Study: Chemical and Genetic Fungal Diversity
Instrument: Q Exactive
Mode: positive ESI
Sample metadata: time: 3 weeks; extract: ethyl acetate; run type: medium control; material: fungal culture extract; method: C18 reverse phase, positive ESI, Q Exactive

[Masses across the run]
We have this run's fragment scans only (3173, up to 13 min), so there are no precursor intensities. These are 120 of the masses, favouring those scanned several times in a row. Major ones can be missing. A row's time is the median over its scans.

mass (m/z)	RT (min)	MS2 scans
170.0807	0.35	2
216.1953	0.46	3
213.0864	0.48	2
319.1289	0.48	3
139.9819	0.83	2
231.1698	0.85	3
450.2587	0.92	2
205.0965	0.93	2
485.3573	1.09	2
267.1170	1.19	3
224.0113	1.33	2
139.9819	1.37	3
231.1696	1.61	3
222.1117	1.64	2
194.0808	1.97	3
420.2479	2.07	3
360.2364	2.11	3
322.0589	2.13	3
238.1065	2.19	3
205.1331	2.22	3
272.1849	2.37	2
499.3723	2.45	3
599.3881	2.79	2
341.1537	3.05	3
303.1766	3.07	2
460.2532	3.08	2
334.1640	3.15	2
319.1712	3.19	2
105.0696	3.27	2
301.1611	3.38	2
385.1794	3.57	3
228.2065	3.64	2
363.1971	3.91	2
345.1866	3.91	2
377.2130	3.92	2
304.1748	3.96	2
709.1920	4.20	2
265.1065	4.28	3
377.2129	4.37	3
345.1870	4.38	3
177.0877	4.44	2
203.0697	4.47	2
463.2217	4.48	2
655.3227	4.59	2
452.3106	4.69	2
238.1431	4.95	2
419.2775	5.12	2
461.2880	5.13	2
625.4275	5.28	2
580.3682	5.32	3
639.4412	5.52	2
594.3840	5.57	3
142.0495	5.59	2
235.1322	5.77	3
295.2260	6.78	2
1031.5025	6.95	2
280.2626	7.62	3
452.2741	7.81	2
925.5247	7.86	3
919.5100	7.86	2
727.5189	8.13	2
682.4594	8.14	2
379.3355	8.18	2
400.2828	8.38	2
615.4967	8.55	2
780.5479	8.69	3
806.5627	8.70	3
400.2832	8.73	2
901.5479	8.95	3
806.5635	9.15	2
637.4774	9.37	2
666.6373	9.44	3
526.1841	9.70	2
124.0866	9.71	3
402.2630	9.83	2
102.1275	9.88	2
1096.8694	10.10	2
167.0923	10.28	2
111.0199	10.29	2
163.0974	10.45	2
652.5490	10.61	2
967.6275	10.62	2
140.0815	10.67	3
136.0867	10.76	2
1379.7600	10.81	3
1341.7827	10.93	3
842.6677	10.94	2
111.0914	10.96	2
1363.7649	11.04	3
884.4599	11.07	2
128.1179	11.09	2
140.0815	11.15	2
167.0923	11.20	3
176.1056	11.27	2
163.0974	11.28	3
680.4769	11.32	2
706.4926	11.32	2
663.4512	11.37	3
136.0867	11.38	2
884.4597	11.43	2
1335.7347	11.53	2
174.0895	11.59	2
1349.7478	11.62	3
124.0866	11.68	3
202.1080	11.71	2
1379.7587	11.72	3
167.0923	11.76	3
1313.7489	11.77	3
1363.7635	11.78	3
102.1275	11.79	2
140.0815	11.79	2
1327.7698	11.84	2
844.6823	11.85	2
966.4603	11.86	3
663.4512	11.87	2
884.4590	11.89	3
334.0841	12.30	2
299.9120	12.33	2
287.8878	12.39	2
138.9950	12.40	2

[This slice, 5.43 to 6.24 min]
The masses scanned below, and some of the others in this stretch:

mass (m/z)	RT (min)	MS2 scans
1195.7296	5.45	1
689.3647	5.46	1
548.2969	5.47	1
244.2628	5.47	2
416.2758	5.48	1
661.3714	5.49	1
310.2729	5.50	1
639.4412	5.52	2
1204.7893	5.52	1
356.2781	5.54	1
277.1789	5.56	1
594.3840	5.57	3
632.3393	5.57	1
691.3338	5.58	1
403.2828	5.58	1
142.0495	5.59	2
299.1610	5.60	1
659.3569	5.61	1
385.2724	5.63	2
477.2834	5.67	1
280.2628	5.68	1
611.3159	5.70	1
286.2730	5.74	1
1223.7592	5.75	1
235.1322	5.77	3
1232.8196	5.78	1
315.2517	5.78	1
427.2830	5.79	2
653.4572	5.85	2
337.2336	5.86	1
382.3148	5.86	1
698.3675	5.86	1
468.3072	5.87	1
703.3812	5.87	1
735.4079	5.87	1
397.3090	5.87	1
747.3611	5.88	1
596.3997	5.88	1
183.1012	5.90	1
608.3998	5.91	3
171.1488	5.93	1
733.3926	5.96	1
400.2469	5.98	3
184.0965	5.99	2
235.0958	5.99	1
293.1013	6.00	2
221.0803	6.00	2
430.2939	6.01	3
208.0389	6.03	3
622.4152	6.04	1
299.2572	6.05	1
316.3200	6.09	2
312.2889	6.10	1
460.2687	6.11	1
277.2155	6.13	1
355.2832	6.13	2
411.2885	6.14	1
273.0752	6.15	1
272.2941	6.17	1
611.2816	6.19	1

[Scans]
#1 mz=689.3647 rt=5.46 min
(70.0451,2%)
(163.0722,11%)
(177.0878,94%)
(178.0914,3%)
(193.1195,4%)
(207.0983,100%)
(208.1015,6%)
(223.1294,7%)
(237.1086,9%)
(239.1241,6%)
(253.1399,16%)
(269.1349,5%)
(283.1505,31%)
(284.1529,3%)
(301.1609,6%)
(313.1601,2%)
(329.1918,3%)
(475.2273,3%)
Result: Ranked ion formulas (unconfirmed): C39H54NaO9+, score 0.17.

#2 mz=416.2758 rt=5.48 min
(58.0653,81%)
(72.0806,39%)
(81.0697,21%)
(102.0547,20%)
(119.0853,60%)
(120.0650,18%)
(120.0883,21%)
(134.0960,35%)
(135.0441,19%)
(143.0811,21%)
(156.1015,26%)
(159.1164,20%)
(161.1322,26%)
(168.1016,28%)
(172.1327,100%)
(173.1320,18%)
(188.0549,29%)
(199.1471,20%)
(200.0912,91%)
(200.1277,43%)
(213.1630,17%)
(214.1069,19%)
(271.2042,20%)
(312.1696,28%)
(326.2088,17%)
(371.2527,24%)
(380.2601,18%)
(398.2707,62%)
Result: Ranked ion formulas (unconfirmed): C18H43NO7P+, score 0.60. If C18H43NO7P+: assigned product ions: 326.2088 C14H33NO5P+, 214.1069 C10H16NO4+, 213.1630 C16H21+, 200.1277 C10H18NO3+, 200.0912 C9H14NO4+, 199.1471 C15H19+, 173.1320 C13H17+, 172.1327 C9H18NO2+, 168.1016 C9H14NO2+, 161.1322 C12H17+, 159.1164 C12H15+, 156.1015 C8H14NO2+, 135.0441 C8H7O2+, 134.0960 C9H12N+, 120.0650 C4H10NO3+, 119.0853 C9H11+, 102.0547 C4H8NO2+, 81.0697 C6H9+, 72.0806 C4H10N+, 58.0653 C3H8N+.

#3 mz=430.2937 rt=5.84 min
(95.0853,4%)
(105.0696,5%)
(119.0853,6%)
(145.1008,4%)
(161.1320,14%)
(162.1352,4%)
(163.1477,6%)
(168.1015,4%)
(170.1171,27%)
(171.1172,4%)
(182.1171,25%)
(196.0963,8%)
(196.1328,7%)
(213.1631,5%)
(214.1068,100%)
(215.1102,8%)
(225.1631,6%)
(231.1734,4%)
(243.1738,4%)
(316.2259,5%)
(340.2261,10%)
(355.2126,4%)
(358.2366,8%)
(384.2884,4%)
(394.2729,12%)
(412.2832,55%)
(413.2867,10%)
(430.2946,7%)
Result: Level 2: C26H39NO4 | [M+H]+ | C1(C2(C)OC2C)C=CC2CC(C)CC(C)C2C1C(=O)c1c(O)c(C(C)CC)n(C)c1O.
Assigned peaks:
- 430.2946: C26H40NO4+ (precursor)
- 412.2832: C26H38NO3+ (H2O lost)
- 394.2729: C26H36NO2+ (2 H2O lost)
- 384.2884: C25H38NO2+ (CH2O2 lost)
- 358.2366: C22H32NO3+ (piece *C1C=CC2CC(C)CC(C)C2C1C(=O)c1c(O)c(C(C)CC)n(C)c1O)
- 340.2261: C22H30NO2+ (C4H10O2 lost)
- 316.2259: C20H30NO2+
- 243.1738: C17H23O+
- 231.1734: C16H23O+
- 225.1631: C17H21+
- 214.1068: C10H16NO4+
- 213.1631: C16H21+
- 196.1328: C11H18NO2+
- 196.0963: C10H14NO3+ (piece *C(=O)c1c(O)c(C(C)CC)n(C)c1O)
- 182.1171: C10H16NO2+
- 171.1172: C13H15+
- 170.1171: C9H16NO2+ (piece *c1c(O)c(C(C)CC)n(C)c1O)
- 168.1015: C9H14NO2+ (piece *c1c(O)c(C(C)CC)n(C)c1O)
- 163.1477: C12H19+
- 161.1320: C12H17+
- 145.1008: C11H13+
- 119.0853: C9H11+
- 105.0696: C8H9+
- 95.0853: C7H11+

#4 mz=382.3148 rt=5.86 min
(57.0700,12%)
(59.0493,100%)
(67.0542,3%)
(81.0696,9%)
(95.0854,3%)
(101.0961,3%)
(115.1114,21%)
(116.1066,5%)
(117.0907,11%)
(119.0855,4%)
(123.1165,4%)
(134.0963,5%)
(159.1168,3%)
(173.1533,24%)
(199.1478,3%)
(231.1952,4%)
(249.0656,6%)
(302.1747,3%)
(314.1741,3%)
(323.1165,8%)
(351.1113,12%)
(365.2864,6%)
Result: C19H44NO6+; most likely C19H40O6 as [M+NH4]+. No structure assigned. Class: Organooxygen compounds.
Candidates for C19H40O6 [M+NH4]+, with the chance of each:
- 5,8,11,14-tetramethyl-4,7,10,13,16-pentaoxaicosan-2-ol, CCCCOCC(C)OCC(C)OCC(C)OCC(C)OCC(C)O: 0.21
- CCCCOC(C)COC(C)COC(C)COC(C)COC(C)CO: 0.10
- CC(C)COC(C)COC(C)COC(C)COC(C)COC(C)CO: 0.06
- other: 0.63
Assigned peaks:
- 173.1533: C10H21O2+
- 123.1165: C9H15+
- 119.0855: C9H11+
- 117.0907: C6H13O2+
- 115.1114: C7H15O+
- 81.0696: C6H9+
- 59.0493: C3H7O+
- 57.0700: C4H9+

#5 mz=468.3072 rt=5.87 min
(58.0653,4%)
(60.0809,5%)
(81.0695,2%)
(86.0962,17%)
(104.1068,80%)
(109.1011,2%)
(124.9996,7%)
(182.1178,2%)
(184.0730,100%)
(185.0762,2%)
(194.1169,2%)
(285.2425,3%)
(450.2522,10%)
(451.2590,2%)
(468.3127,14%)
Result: Lipid: LPC 14:0 (C22H46NO7P, [M+H]+).
Assigned peaks:
- 468.3127: C22H47NO7P+ (precursor)
- 184.0730: C5H15NO4P+
- 124.9996: C2H6O4P+
- 104.1068: C5H14NO+
- 86.0962: C5H12N+
- 60.0809: C3H10N+

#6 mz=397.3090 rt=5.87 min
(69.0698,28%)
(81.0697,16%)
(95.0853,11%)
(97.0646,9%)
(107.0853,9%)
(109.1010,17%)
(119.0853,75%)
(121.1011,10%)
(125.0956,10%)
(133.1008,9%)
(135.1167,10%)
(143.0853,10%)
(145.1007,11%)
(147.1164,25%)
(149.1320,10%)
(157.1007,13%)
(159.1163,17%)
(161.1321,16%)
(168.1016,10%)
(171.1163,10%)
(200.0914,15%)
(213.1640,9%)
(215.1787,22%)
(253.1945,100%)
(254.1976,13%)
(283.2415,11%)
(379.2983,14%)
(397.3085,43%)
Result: Composition C27H41O2+; not identified further.
Assigned peaks:
- 397.3085: C27H41O2+ (precursor)
- 379.2983: C27H39O+ (H2O lost)
- 283.2415: C21H31+
- 253.1945: C19H25+
- 215.1787: C16H23+
- 213.1640: C16H21+
- 171.1163: C13H15+
- 161.1321: C12H17+
- 159.1163: C12H15+
- 157.1007: C12H13+
- 149.1320: C11H17+
- 147.1164: C11H15+
- 145.1007: C11H13+
- 143.0853: C11H11+
- 135.1167: C10H15+
- 133.1008: C10H13+
- 125.0956: C8H13O+
- 121.1011: C9H13+
- 119.0853: C9H11+
- 109.1010: C8H13+
- 107.0853: C8H11+
- 97.0646: C6H9O+
- 95.0853: C7H11+
- 81.0697: C6H9+
- 69.0698: C5H9+

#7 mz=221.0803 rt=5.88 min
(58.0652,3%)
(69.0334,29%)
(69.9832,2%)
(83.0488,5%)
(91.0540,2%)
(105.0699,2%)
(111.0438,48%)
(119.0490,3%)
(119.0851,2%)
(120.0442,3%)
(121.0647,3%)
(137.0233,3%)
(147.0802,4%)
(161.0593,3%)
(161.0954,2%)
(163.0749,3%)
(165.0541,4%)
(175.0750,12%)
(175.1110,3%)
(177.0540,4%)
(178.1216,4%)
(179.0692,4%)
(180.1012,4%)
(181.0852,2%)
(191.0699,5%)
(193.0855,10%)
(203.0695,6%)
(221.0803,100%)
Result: Composition C12H13O4+; not identified further. May be an in-source fragment.
Assigned peaks:
- 221.0803: C12H13O4+ (precursor)
- 203.0695: C12H11O3+ (H2O lost)
- 193.0855: C11H13O3+ (CO lost)
- 191.0699: C11H11O3+ (CH2O lost)
- 179.0692: C10H11O3+ (C2H2O lost)
- 177.0540: C10H9O3+ (C2H4O lost)
- 175.0750: C11H11O2+ (CH2O2 lost)
- 165.0541: C9H9O3+ (C3H4O lost)
- 163.0749: C10H11O2+ (C2H2O2 lost)
- 161.0593: C10H9O2+ (C2H4O2 lost)
- 147.0802: C10H11O+ (C2H2O3 lost)
- 137.0233: C7H5O3+ (C5H8O lost)
- 121.0647: C8H9O+
- 119.0851: C9H11+
- 119.0490: C8H7O+
- 111.0438: C6H7O2+
- 105.0699: C8H9+
- 91.0540: C7H7+
- 83.0488: C5H7O+
- 69.0334: C4H5O+

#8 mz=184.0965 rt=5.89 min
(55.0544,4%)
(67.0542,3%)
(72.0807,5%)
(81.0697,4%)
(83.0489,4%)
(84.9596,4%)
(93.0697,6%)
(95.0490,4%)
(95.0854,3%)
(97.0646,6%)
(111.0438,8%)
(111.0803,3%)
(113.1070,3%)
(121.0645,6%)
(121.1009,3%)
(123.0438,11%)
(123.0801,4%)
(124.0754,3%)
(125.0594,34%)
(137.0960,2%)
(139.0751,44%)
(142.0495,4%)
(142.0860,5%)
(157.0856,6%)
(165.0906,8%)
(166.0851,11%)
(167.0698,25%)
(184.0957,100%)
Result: C9H14NO3+; most likely C9H13NO3 as [M+H]+. No structure assigned.
Candidates for C9H13NO3 [M+H]+, with the chance of each:
- 3-Aipta, CC(=O)C1=C(O)C(C(C)C)NC1=O: 0.20
- other: 0.80
Assigned peaks:
- 184.0957: C9H14NO3+ (precursor)
- 167.0698: C9H11O3+ (NH3 lost)
- 166.0851: C9H12NO2+ (H2O lost)
- 157.0856: C8H13O3+ (HCN lost)
- 142.0860: C7H12NO2+ (C2H2O lost)
- 142.0495: C6H8NO3+ (C3H6 lost)
- 139.0751: C8H11O2+ (CH3NO lost)
- 125.0594: C7H9O2+ (C2H5NO lost)
- 124.0754: C7H10NO+ (C2H4O2 lost)
- 123.0801: C8H11O+ (CH3NO2 lost)
- 123.0438: C7H7O2+ (C2H7NO lost)
- 121.0645: C8H9O+ (CH5NO2 lost)
- 111.0803: C7H11O+ (C2H3NO2 lost)
- 111.0438: C6H7O2+ (C3H7NO lost)
- 97.0646: C6H9O+ (C3H5NO2 lost)
- 95.0854: C7H11+ (C2H3NO3 lost)
- 95.0490: C6H7O+ (C3H7NO2 lost)
- 93.0697: C7H9+ (C2H5NO3 lost)
- 83.0489: C5H7O+
- 81.0697: C6H9+
- 72.0807: C4H10N+
- 67.0542: C5H7+
- 55.0544: C4H7+

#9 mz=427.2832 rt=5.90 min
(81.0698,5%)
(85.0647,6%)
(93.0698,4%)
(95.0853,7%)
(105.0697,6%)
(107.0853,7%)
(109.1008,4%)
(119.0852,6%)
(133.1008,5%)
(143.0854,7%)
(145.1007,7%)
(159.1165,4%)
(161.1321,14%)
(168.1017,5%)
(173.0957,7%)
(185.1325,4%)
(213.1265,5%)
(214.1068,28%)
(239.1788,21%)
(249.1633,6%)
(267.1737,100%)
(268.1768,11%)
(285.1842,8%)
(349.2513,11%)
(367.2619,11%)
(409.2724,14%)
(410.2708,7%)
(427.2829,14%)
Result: Composition C27H39O4+; not identified further. Class: Steroids and steroid derivatives.
Assigned peaks:
- 427.2829: C27H39O4+ (precursor)
- 409.2724: C27H37O3+ (H2O lost)
- 367.2619: C25H35O2+ (C2H4O2 lost)
- 349.2513: C25H33O+ (C2H6O3 lost)
- 285.1842: C19H25O2+
- 267.1737: C19H23O+
- 249.1633: C19H21+
- 239.1788: C18H23+
- 213.1265: C15H17O+
- 185.1325: C14H17+
- 173.0957: C12H13O+
- 161.1321: C12H17+
- 159.1165: C12H15+
- 145.1007: C11H13+
- 143.0854: C11H11+
- 133.1008: C10H13+
- 119.0852: C9H11+
- 109.1008: C8H13+
- 107.0853: C8H11+
- 105.0697: C8H9+
- 95.0853: C7H11+
- 93.0698: C7H9+
- 85.0647: C5H9O+
- 81.0698: C6H9+

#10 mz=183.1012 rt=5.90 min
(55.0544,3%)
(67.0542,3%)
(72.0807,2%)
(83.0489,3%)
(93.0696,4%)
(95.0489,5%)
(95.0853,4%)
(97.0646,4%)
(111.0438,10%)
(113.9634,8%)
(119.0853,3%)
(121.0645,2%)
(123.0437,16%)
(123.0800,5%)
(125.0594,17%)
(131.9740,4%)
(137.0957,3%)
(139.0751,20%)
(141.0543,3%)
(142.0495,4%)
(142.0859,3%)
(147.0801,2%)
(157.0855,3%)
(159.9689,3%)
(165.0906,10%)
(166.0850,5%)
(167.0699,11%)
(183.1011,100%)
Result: Composition C10H15O3+; not identified further.
Assigned peaks:
- 183.1011: C10H15O3+ (precursor)
- 167.0699: C9H11O3+ (CH4 lost)
- 165.0906: C10H13O2+ (H2O lost)
- 157.0855: C8H13O3+ (C2H2 lost)
- 147.0801: C10H11O+ (2 H2O lost)
- 141.0543: C7H9O3+ (C3H6 lost)
- 139.0751: C8H11O2+ (C2H4O lost)
- 137.0957: C9H13O+ (CH2O2 lost)
- 125.0594: C7H9O2+ (C3H6O lost)
- 123.0800: C8H11O+ (C2H4O2 lost)
- 123.0437: C7H7O2+ (C3H8O lost)
- 121.0645: C8H9O+ (C2H6O2 lost)
- 119.0853: C9H11+ (CH2O2 + H2O lost)
- 111.0438: C6H7O2+ (C4H8O lost)
- 97.0646: C6H9O+ (C4H6O2 lost)
- 95.0853: C7H11+ (C3H4O3 lost)
- 95.0489: C6H7O+ (C4H8O2 lost)
- 93.0696: C7H9+ (C3H6O3 lost)
- 83.0489: C5H7O+
- 67.0542: C5H7+
- 55.0544: C4H7+

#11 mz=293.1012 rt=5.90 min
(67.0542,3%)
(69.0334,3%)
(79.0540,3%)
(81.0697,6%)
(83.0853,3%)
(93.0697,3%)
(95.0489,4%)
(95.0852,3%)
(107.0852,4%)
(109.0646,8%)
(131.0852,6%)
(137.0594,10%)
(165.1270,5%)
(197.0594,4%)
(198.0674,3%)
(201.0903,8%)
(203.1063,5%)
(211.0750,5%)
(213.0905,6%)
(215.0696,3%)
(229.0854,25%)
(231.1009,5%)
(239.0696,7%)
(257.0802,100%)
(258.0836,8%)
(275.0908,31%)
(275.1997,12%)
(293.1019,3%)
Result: Level 3: C15H16O6 | [M+H]+ | Altenuene or isomer | COc1cc(O)c2c(c1)C1=CC(O)C(O)CC1(C)OC2=O. Class: Benzopyrans.
Assigned peaks:
- 293.1019: C15H17O6+ (precursor)
- 275.0908: C15H15O5+ (H2O lost)
- 257.0802: C15H13O4+ (2 H2O lost)
- 239.0696: C15H11O3+ (3 H2O lost)
- 231.1009: C14H15O3+ (CH2O3 lost)
- 229.0854: C14H13O3+ (CH2O2 + H2O lost)
- 215.0696: C13H11O3+ (C2H6O3 lost)
- 213.0905: C14H13O2+ (CH4O4 lost)
- 211.0750: C14H11O2+
- 203.1063: C13H15O2+ (C2H2O4 lost)
- 201.0903: C13H13O2+ (C2H4O4 lost)
- 197.0594: C13H9O2+
- 69.0334: C4H5O+

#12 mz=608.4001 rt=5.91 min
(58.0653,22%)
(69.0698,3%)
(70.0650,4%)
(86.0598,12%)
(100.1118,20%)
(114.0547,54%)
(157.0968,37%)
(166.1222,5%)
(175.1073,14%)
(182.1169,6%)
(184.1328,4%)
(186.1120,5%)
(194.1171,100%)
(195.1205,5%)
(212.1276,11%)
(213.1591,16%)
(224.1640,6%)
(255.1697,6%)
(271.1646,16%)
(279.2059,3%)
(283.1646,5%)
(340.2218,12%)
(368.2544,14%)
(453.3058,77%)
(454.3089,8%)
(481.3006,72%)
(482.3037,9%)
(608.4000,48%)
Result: Composition C31H54N5O7+; not identified further. Class: Peptidomimetics.
Assigned peaks:
- 608.4000: C31H54N5O7+ (precursor)
- 481.3006: C24H41N4O6+
- 453.3058: C23H41N4O5+
- 340.2218: C17H30N3O4+
- 283.1646: C14H23N2O4+
- 271.1646: C13H23N2O4+
- 255.1697: C13H23N2O3+
- 224.1640: C13H22NO2+
- 213.1591: C11H21N2O2+
- 212.1276: C11H18NO3+
- 194.1171: C11H16NO2+
- 186.1120: C9H16NO3+
- 182.1169: C10H16NO2+
- 175.1073: C7H15N2O3+
- 166.1222: C10H16NO+
- 157.0968: C7H13N2O2+
- 114.0547: C5H8NO2+
- 100.1118: C6H14N+
- 86.0598: C4H8NO+
- 70.0650: C4H8N+
- 58.0653: C3H8N+

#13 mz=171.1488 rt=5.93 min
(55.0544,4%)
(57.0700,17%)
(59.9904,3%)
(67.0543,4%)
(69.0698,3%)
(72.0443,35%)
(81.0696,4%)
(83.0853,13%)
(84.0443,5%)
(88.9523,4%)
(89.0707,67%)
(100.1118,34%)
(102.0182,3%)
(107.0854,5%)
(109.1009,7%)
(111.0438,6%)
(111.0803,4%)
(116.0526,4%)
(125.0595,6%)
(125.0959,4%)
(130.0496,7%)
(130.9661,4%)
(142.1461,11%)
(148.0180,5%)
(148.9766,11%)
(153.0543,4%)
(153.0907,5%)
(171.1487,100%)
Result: C9H19N2O+; most likely C9H18N2O as [M+H]+. No structure assigned.
Assigned peaks:
- 171.1487: C9H19N2O+ (precursor)
- 125.0959: C8H13O+ (CH6N2 lost)
- 111.0803: C7H11O+ (C2H8N2 lost)
- 109.1009: C8H13+ (CH6N2O lost)
- 107.0854: C8H11+
- 100.1118: C6H14N+ (C3H5NO lost)
- 89.0707: C3H9N2O+ (C6H10 lost)
- 84.0443: C4H6NO+ (C5H13N lost)
- 83.0853: C6H11+ (C3H8N2O lost)
- 81.0696: C6H9+ (C3H10N2O lost)
- 72.0443: C3H6NO+ (C6H13N lost)
- 69.0698: C5H9+
- 67.0543: C5H7+
- 57.0700: C4H9+
- 55.0544: C4H7+

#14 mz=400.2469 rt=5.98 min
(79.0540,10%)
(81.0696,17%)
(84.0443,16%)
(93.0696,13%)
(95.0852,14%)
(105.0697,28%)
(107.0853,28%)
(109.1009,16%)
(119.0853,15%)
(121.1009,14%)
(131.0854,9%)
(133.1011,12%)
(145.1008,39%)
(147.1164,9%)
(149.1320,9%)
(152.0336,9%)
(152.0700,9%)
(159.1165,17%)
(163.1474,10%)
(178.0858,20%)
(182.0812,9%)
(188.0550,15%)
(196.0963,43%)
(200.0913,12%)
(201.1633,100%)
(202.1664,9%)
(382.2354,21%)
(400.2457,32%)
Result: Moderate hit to Altersetin, C1(C)CCC2C(C=CC(C=CC=CC)C2(C)C(O)=C2C(=O)C(C(C)O)N=C2O)C1; C24H33NO4 as [M+H]+. The formula is firmer than the structure. Ambiguous: CC=CC=CC1C=CC2CC(C)CCC2C1(C)C(=O)c1c(O)[nH]c(C(C)O)c1O fits too. Compound class: Organoheterocyclic compounds / Pyrrolines.
Assigned peaks:
- 400.2457: C24H34NO4+ (precursor)
- 382.2354: C24H32NO3+ (H2O lost)
- 201.1633: C15H21+
- 196.0963: C10H14NO3+
- 182.0812: C9H12NO3+
- 178.0858: C10H12NO2+
- 163.1474: C12H19+
- 159.1165: C12H15+
- 152.0700: C8H10NO2+
- 152.0336: C7H6NO3+
- 147.1164: C11H15+
- 145.1008: C11H13+
- 133.1011: C10H13+
- 131.0854: C10H11+
- 121.1009: C9H13+
- 119.0853: C9H11+
- 109.1009: C8H13+
- 107.0853: C8H11+
- 105.0697: C8H9+
- 95.0852: C7H11+
- 93.0696: C7H9+
- 84.0443: C4H6NO+
- 81.0696: C6H9+
- 79.0540: C6H7+

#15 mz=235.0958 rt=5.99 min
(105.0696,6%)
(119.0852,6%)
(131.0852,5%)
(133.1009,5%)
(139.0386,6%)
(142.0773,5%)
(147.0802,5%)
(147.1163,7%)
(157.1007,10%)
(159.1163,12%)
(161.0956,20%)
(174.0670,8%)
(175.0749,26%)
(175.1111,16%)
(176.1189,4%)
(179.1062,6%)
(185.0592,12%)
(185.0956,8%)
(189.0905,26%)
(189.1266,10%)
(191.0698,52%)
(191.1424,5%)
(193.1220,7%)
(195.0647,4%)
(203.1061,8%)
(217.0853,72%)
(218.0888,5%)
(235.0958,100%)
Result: Composition C13H15O4+; not identified further.
Assigned peaks:
- 235.0958: C13H15O4+ (precursor)
- 217.0853: C13H13O3+ (H2O lost)
- 195.0647: C10H11O4+ (C3H4 lost)
- 191.0698: C11H11O3+ (C2H4O lost)
- 189.0905: C12H13O2+ (CH2O2 lost)
- 185.0592: C12H9O2+
- 179.1062: C11H15O2+ (C2O2 lost)
- 175.0749: C11H11O2+ (C2H4O2 lost)
- 174.0670: C11H10O2+•
- 161.0956: C11H13O+ (C2H2O3 lost)
- 157.1007: C12H13+ (CH2O4 lost)
- 147.1163: C11H15+ (C2O4 lost)
- 147.0802: C10H11O+ (C3H4O3 lost)
- 139.0386: C7H7O3+ (C6H8O lost)
- 133.1009: C10H13+
- 131.0852: C10H11+
- 119.0852: C9H11+
- 105.0696: C8H9+

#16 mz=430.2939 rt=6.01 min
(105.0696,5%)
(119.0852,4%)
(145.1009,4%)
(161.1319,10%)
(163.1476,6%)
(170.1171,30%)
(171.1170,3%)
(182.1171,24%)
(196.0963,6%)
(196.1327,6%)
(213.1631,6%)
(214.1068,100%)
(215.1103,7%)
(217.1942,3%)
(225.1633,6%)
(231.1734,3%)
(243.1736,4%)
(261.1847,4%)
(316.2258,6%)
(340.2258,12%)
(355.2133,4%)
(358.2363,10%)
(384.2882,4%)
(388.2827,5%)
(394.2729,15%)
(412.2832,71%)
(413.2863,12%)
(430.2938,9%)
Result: Level 2: C26H39NO4 | [M+H]+ | CCC(C)c1c(O)c(C(=O)C2C3C(C)CC(C)CC3C=CC2C2(C)OC2C)c(O)n1C.
Assigned peaks:
- 430.2938: C26H40NO4+ (precursor)
- 412.2832: C26H38NO3+ (H2O lost)
- 394.2729: C26H36NO2+ (2 H2O lost)
- 388.2827: C24H38NO3+ (C2H2O lost)
- 384.2882: C25H38NO2+ (CH2O2 lost)
- 358.2363: C22H32NO3+ (piece *C1C=CC2CC(C)CC(C)C2C1C(=O)c1c(O)c(C(C)CC)n(C)c1O)
- 340.2258: C22H30NO2+ (C4H10O2 lost)
- 316.2258: C20H30NO2+
- 261.1847: C17H25O2+ (piece *C(=O)C1C2C(C)CC(C)CC2C=CC1C1(C)OC1C)
- 243.1736: C17H23O+
- 231.1734: C16H23O+
- 225.1633: C17H21+
- 217.1942: C16H25+
- 214.1068: C10H16NO4+
- 213.1631: C16H21+
- 196.1327: C11H18NO2+
- 196.0963: C10H14NO3+ (piece *C(=O)c1c(O)c(C(C)CC)n(C)c1O)
- 182.1171: C10H16NO2+
- 171.1170: C13H15+
- 170.1171: C9H16NO2+ (piece *c1c(O)c(C(C)CC)n(C)c1O)
- 163.1476: C12H19+
- 161.1319: C12H17+
- 145.1009: C11H13+
- 119.0852: C9H11+
- 105.0696: C8H9+

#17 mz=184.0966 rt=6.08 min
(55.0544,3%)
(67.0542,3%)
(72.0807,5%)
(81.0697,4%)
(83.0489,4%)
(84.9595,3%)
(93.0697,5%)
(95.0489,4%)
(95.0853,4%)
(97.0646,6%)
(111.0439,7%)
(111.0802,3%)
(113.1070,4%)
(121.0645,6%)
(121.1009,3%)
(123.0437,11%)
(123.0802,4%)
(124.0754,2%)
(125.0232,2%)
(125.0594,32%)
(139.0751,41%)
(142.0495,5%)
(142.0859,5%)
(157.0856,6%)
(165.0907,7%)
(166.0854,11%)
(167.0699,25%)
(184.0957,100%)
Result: C9H14NO3+; most likely C9H13NO3 as [M+H]+. No structure assigned.
Candidates for C9H13NO3 [M+H]+, with the chance of each:
- 3-Aipta, CC(=O)C1=C(O)C(C(C)C)NC1=O: 0.20
- other: 0.80
Assigned peaks:
- 184.0957: C9H14NO3+ (precursor)
- 167.0699: C9H11O3+ (NH3 lost)
- 166.0854: C9H12NO2+ (H2O lost)
- 157.0856: C8H13O3+ (HCN lost)
- 142.0859: C7H12NO2+ (C2H2O lost)
- 142.0495: C6H8NO3+ (C3H6 lost)
- 139.0751: C8H11O2+ (CH3NO lost)
- 125.0594: C7H9O2+ (C2H5NO lost)
- 125.0232: C6H5O3+ (C3H9N lost)
- 124.0754: C7H10NO+ (C2H4O2 lost)
- 123.0802: C8H11O+ (CH3NO2 lost)
- 123.0437: C7H7O2+ (C2H7NO lost)
- 121.0645: C8H9O+ (CH5NO2 lost)
- 111.0802: C7H11O+ (C2H3NO2 lost)
- 111.0439: C6H7O2+ (C3H7NO lost)
- 97.0646: C6H9O+ (C3H5NO2 lost)
- 95.0853: C7H11+ (C2H3NO3 lost)
- 95.0489: C6H7O+ (C3H7NO2 lost)
- 93.0697: C7H9+ (C2H5NO3 lost)
- 83.0489: C5H7O+
- 81.0697: C6H9+
- 72.0807: C4H10N+
- 67.0542: C5H7+
- 55.0544: C4H7+

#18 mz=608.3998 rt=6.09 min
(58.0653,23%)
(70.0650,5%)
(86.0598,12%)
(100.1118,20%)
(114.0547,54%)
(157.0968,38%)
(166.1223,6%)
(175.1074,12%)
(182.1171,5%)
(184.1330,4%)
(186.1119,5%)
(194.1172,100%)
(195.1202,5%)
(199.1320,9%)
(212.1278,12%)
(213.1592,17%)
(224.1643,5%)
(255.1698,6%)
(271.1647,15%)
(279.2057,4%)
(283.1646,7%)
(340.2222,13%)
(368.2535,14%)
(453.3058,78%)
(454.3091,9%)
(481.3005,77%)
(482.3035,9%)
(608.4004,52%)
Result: C31H54N5O7+; most likely C31H53N5O7 as [M+H]+. No structure assigned. Class: Peptidomimetics.
Candidates for C31H53N5O7 [M+H]+, with the chance of each:
- CCC(C)C1NC(=O)C2CCCN2C(=O)C(C(C)CC)OC(=O)CCNC(=O)C(C)N(C)C(=O)C(C(C)CC)N(C)C1=O: 0.07
- CCC(C)C1N=C(O)C2CCCN2C(=O)C(CC(C)C)OC(=O)CCN=C(O)C(C)N(C)C(=O)C(C(C)CC)N(C)C1=O: 0.06
- other: 0.87
Assigned peaks:
- 608.4004: C31H54N5O7+ (precursor)
- 481.3005: C24H41N4O6+
- 453.3058: C23H41N4O5+
- 368.2535: C19H34N3O4+
- 340.2222: C17H30N3O4+
- 283.1646: C14H23N2O4+
- 279.2057: C16H27N2O2+
- 271.1647: C13H23N2O4+
- 255.1698: C13H23N2O3+
- 224.1643: C13H22NO2+
- 213.1592: C11H21N2O2+
- 212.1278: C11H18NO3+
- 199.1320: C11H19O3+
- 194.1172: C11H16NO2+
- 186.1119: C9H16NO3+
- 182.1171: C10H16NO2+
- 175.1074: C7H15N2O3+
- 166.1223: C10H16NO+
- 157.0968: C7H13N2O2+
- 114.0547: C5H8NO2+
- 100.1118: C6H14N+
- 86.0598: C4H8NO+
- 70.0650: C4H8N+
- 58.0653: C3H8N+

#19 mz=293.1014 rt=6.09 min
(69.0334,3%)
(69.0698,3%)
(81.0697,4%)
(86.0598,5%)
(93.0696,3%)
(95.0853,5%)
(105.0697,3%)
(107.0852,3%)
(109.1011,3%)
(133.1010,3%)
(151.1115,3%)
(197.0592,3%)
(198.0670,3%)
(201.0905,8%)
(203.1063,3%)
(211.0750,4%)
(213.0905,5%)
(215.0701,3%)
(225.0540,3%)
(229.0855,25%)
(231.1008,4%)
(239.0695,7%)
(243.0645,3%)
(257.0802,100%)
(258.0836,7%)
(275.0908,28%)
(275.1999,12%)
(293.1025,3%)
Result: [M+H]+ of C15H16O6. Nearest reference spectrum Altenuene, COc1cc(O)c2c(c1)C1=CC(O)C(O)CC1(C)OC2=O; the fit is partial, so an isomer is as likely. (Organoheterocyclic compounds > Benzopyrans).
Assigned peaks:
- 293.1025: C15H17O6+ (precursor)
- 275.0908: C15H15O5+ (H2O lost)
- 257.0802: C15H13O4+ (2 H2O lost)
- 239.0695: C15H11O3+ (3 H2O lost)
- 231.1008: C14H15O3+ (CH2O3 lost)
- 229.0855: C14H13O3+ (CH2O2 + H2O lost)
- 225.0540: C14H9O3+
- 215.0701: C13H11O3+ (C2H6O3 lost)
- 213.0905: C14H13O2+ (CH4O4 lost)
- 211.0750: C14H11O2+
- 203.1063: C13H15O2+ (C2H2O4 lost)
- 201.0905: C13H13O2+ (C2H4O4 lost)
- 197.0592: C13H9O2+
- 69.0334: C4H5O+

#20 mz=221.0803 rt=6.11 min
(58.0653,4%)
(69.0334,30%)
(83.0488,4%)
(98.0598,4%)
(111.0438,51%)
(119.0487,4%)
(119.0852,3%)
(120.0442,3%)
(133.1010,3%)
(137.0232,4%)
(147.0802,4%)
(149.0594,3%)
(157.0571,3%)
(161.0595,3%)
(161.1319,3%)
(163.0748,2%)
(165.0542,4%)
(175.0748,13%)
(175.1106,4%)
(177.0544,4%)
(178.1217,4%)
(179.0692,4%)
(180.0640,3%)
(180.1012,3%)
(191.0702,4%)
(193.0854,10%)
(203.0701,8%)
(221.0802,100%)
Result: Composition C12H13O4+; not identified further. May be an in-source fragment.
Assigned peaks:
- 221.0802: C12H13O4+ (precursor)
- 203.0701: C12H11O3+ (H2O lost)
- 193.0854: C11H13O3+ (CO lost)
- 191.0702: C11H11O3+ (CH2O lost)
- 179.0692: C10H11O3+ (C2H2O lost)
- 177.0544: C10H9O3+ (C2H4O lost)
- 175.0748: C11H11O2+ (CH2O2 lost)
- 165.0542: C9H9O3+ (C3H4O lost)
- 163.0748: C10H11O2+ (C2H2O2 lost)
- 161.0595: C10H9O2+ (C2H4O2 lost)
- 149.0594: C9H9O2+ (C3H4O2 lost)
- 147.0802: C10H11O+ (C2H2O3 lost)
- 137.0232: C7H5O3+ (C5H8O lost)
- 133.1010: C10H13+ (C2O4 lost)
- 119.0852: C9H11+
- 119.0487: C8H7O+
- 111.0438: C6H7O2+
- 83.0488: C5H7O+
- 69.0334: C4H5O+

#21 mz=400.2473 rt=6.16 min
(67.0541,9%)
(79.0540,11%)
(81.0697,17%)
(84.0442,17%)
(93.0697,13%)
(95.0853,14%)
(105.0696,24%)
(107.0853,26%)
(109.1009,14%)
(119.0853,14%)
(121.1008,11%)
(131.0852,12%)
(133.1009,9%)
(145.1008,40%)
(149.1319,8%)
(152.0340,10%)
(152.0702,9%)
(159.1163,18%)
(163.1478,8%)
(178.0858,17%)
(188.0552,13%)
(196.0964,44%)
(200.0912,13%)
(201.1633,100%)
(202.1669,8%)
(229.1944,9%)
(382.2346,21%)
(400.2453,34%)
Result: Tentative: Altersetin (C24H33NO4, [M+H]+), CC(O)C1N=C(O)C(=C(O)C2(C)C(C=CC=CC)C=CC3CC(C)CCC32)C1=O, or a close isomer. Alternative with the same formula: CC=CC=CC1C=CC2CC(C)CCC2C1(C)C(=O)c1c(O)[nH]c(C(C)O)c1O. Belongs to Pyrrolines.
Assigned peaks:
- 400.2453: C24H34NO4+ (precursor)
- 201.1633: C15H21+
- 196.0964: C10H14NO3+
- 178.0858: C10H12NO2+
- 163.1478: C12H19+
- 159.1163: C12H15+
- 152.0702: C8H10NO2+
- 152.0340: C7H6NO3+
- 145.1008: C11H13+
- 133.1009: C10H13+
- 131.0852: C10H11+
- 121.1008: C9H13+
- 119.0853: C9H11+
- 109.1009: C8H13+
- 107.0853: C8H11+
- 105.0696: C8H9+
- 95.0853: C7H11+
- 93.0697: C7H9+
- 84.0442: C4H6NO+
- 81.0697: C6H9+
- 79.0540: C6H7+

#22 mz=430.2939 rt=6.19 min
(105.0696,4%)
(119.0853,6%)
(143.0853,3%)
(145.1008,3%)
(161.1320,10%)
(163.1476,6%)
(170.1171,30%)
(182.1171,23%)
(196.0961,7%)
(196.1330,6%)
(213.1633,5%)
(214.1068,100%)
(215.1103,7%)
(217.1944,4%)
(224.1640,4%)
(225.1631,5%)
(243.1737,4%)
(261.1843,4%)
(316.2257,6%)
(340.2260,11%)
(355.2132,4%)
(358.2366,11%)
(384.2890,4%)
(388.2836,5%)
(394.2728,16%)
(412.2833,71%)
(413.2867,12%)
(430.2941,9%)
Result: Level 2: C26H39NO4 | [M+H]+ | CCC(C)c1c(O)c(C(=O)C2C3C(C)CC(C)CC3C=CC2C2(C)OC2C)c(O)n1C.
Assigned peaks:
- 430.2941: C26H40NO4+ (precursor)
- 412.2833: C26H38NO3+ (H2O lost)
- 394.2728: C26H36NO2+ (2 H2O lost)
- 388.2836: C24H38NO3+ (C2H2O lost)
- 384.2890: C25H38NO2+ (CH2O2 lost)
- 358.2366: C22H32NO3+ (piece *C1C=CC2CC(C)CC(C)C2C1C(=O)c1c(O)c(C(C)CC)n(C)c1O)
- 340.2260: C22H30NO2+ (C4H10O2 lost)
- 316.2257: C20H30NO2+
- 261.1843: C17H25O2+ (piece *C(=O)C1C2C(C)CC(C)CC2C=CC1C1(C)OC1C)
- 243.1737: C17H23O+
- 225.1631: C17H21+
- 224.1640: C13H22NO2+
- 217.1944: C16H25+
- 214.1068: C10H16NO4+
- 213.1633: C16H21+
- 196.1330: C11H18NO2+
- 196.0961: C10H14NO3+ (piece *C(=O)c1c(O)c(C(C)CC)n(C)c1O)
- 182.1171: C10H16NO2+
- 170.1171: C9H16NO2+ (piece *c1c(O)c(C(C)CC)n(C)c1O)
- 163.1476: C12H19+
- 161.1320: C12H17+
- 145.1008: C11H13+
- 143.0853: C11H11+
- 119.0853: C9H11+
- 105.0696: C8H9+

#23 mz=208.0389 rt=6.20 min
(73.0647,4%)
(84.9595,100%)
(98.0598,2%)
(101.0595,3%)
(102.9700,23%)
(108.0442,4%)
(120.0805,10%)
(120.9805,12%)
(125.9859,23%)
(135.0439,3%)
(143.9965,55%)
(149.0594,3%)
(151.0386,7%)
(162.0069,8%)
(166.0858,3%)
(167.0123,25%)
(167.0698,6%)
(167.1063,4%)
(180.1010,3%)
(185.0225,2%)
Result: Probably not a sample metabolite as such: calcium adduct ion, CaC7H10N3O2+. A better scan would help confirm this.

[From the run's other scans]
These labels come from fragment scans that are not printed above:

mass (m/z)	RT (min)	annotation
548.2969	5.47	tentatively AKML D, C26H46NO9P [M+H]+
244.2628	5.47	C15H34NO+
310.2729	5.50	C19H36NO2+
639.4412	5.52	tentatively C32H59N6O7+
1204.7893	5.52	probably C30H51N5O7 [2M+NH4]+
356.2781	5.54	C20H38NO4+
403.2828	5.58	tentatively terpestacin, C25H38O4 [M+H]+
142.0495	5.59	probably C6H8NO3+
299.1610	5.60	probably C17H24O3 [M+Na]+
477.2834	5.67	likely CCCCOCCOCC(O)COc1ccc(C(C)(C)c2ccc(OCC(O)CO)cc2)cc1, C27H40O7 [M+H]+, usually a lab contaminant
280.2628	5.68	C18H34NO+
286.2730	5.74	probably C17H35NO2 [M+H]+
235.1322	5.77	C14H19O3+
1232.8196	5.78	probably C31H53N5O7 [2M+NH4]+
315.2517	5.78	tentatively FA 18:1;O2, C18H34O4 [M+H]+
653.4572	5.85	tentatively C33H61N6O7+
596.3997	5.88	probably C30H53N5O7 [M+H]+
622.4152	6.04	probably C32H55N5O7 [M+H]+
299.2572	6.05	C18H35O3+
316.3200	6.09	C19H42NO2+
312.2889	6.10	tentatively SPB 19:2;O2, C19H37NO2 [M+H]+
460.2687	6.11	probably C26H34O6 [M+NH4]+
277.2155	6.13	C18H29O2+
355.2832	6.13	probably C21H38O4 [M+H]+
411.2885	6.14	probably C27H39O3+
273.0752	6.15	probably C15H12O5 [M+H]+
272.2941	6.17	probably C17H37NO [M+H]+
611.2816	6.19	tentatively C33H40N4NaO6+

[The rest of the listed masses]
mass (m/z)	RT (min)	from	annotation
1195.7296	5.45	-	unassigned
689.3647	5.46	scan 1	unassigned
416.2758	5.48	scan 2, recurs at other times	unassigned (perhaps background, or a peak's tail)
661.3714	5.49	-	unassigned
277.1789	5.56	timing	probably [M+H]+ of the molecule that gives 299.1610 (C17H24O3)
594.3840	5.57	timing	probably [M+H]+ of the molecule that gives 1204.7893 (C30H51N5O7)
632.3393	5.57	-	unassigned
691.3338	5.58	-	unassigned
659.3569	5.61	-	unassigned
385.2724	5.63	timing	probably [M+H-H2O]+ of the molecule that gives 403.2828 (tentatively terpestacin)
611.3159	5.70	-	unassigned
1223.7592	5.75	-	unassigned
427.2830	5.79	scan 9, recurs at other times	C27H39O4+ (perhaps background, or a peak's tail)
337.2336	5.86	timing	probably [M+Na]+ of the molecule that gives 315.2517 (tentatively FA 18:1;O2)
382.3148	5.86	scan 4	probably C19H40O6 [M+NH4]+
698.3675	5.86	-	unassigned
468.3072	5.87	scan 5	LPC 14:0, C22H46NO7P [M+H]+
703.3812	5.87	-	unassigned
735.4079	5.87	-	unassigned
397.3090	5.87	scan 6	C27H41O2+
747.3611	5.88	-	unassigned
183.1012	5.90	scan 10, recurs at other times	C10H15O3+ (perhaps background, or a peak's tail)
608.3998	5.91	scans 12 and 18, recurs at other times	probably C31H53N5O7 [M+H]+ (perhaps background, or a peak's tail)
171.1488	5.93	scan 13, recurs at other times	probably C9H18N2O [M+H]+ (perhaps background, or a peak's tail)
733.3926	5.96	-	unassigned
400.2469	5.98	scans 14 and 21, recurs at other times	tentatively Altersetin or an isomer, C24H33NO4 [M+H]+ (perhaps background, or a peak's tail)
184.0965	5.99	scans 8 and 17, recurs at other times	probably C9H13NO3 [M+H]+ (perhaps background, or a peak's tail)
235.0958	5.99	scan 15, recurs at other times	C13H15O4+ (perhaps background, or a peak's tail)
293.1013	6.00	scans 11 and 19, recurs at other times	tentatively Altenuene or an isomer, C15H16O6 [M+H]+ (perhaps background, or a peak's tail)
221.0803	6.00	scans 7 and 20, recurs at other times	C12H13O4+ (perhaps background, or a peak's tail)
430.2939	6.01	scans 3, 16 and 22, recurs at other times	putatively CCC(C)c1c(O)c(C(=O)C2C3C(C)CC(C)CC3C=CC2C2(C)OC2C)c(O)n1C, C26H39NO4 [M+H]+ (perhaps background, or a peak's tail)
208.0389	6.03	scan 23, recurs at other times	probably a calcium adduct ion (perhaps background, or a peak's tail)

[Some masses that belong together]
- At 5.52 min, 2 masses probably come from one molecule, C30H51N5O7: 1204.7893 [2M+NH4]+ and 594.3840 [M+H]+.
- At 5.58 min, 2 masses probably come from one molecule, tentatively terpestacin (C25H38O4): 403.2828 [M+H]+ and 385.2724 [M+H-H2O]+.
- At 5.60 min, 2 masses probably come from one molecule, C17H24O3: 299.1610 [M+Na]+ and 277.1789 [M+H]+.
- At 5.78 min, 2 masses probably come from one molecule, tentatively FA 18:1;O2 (C18H34O4): 315.2517 [M+H]+ and 337.2336 [M+Na]+.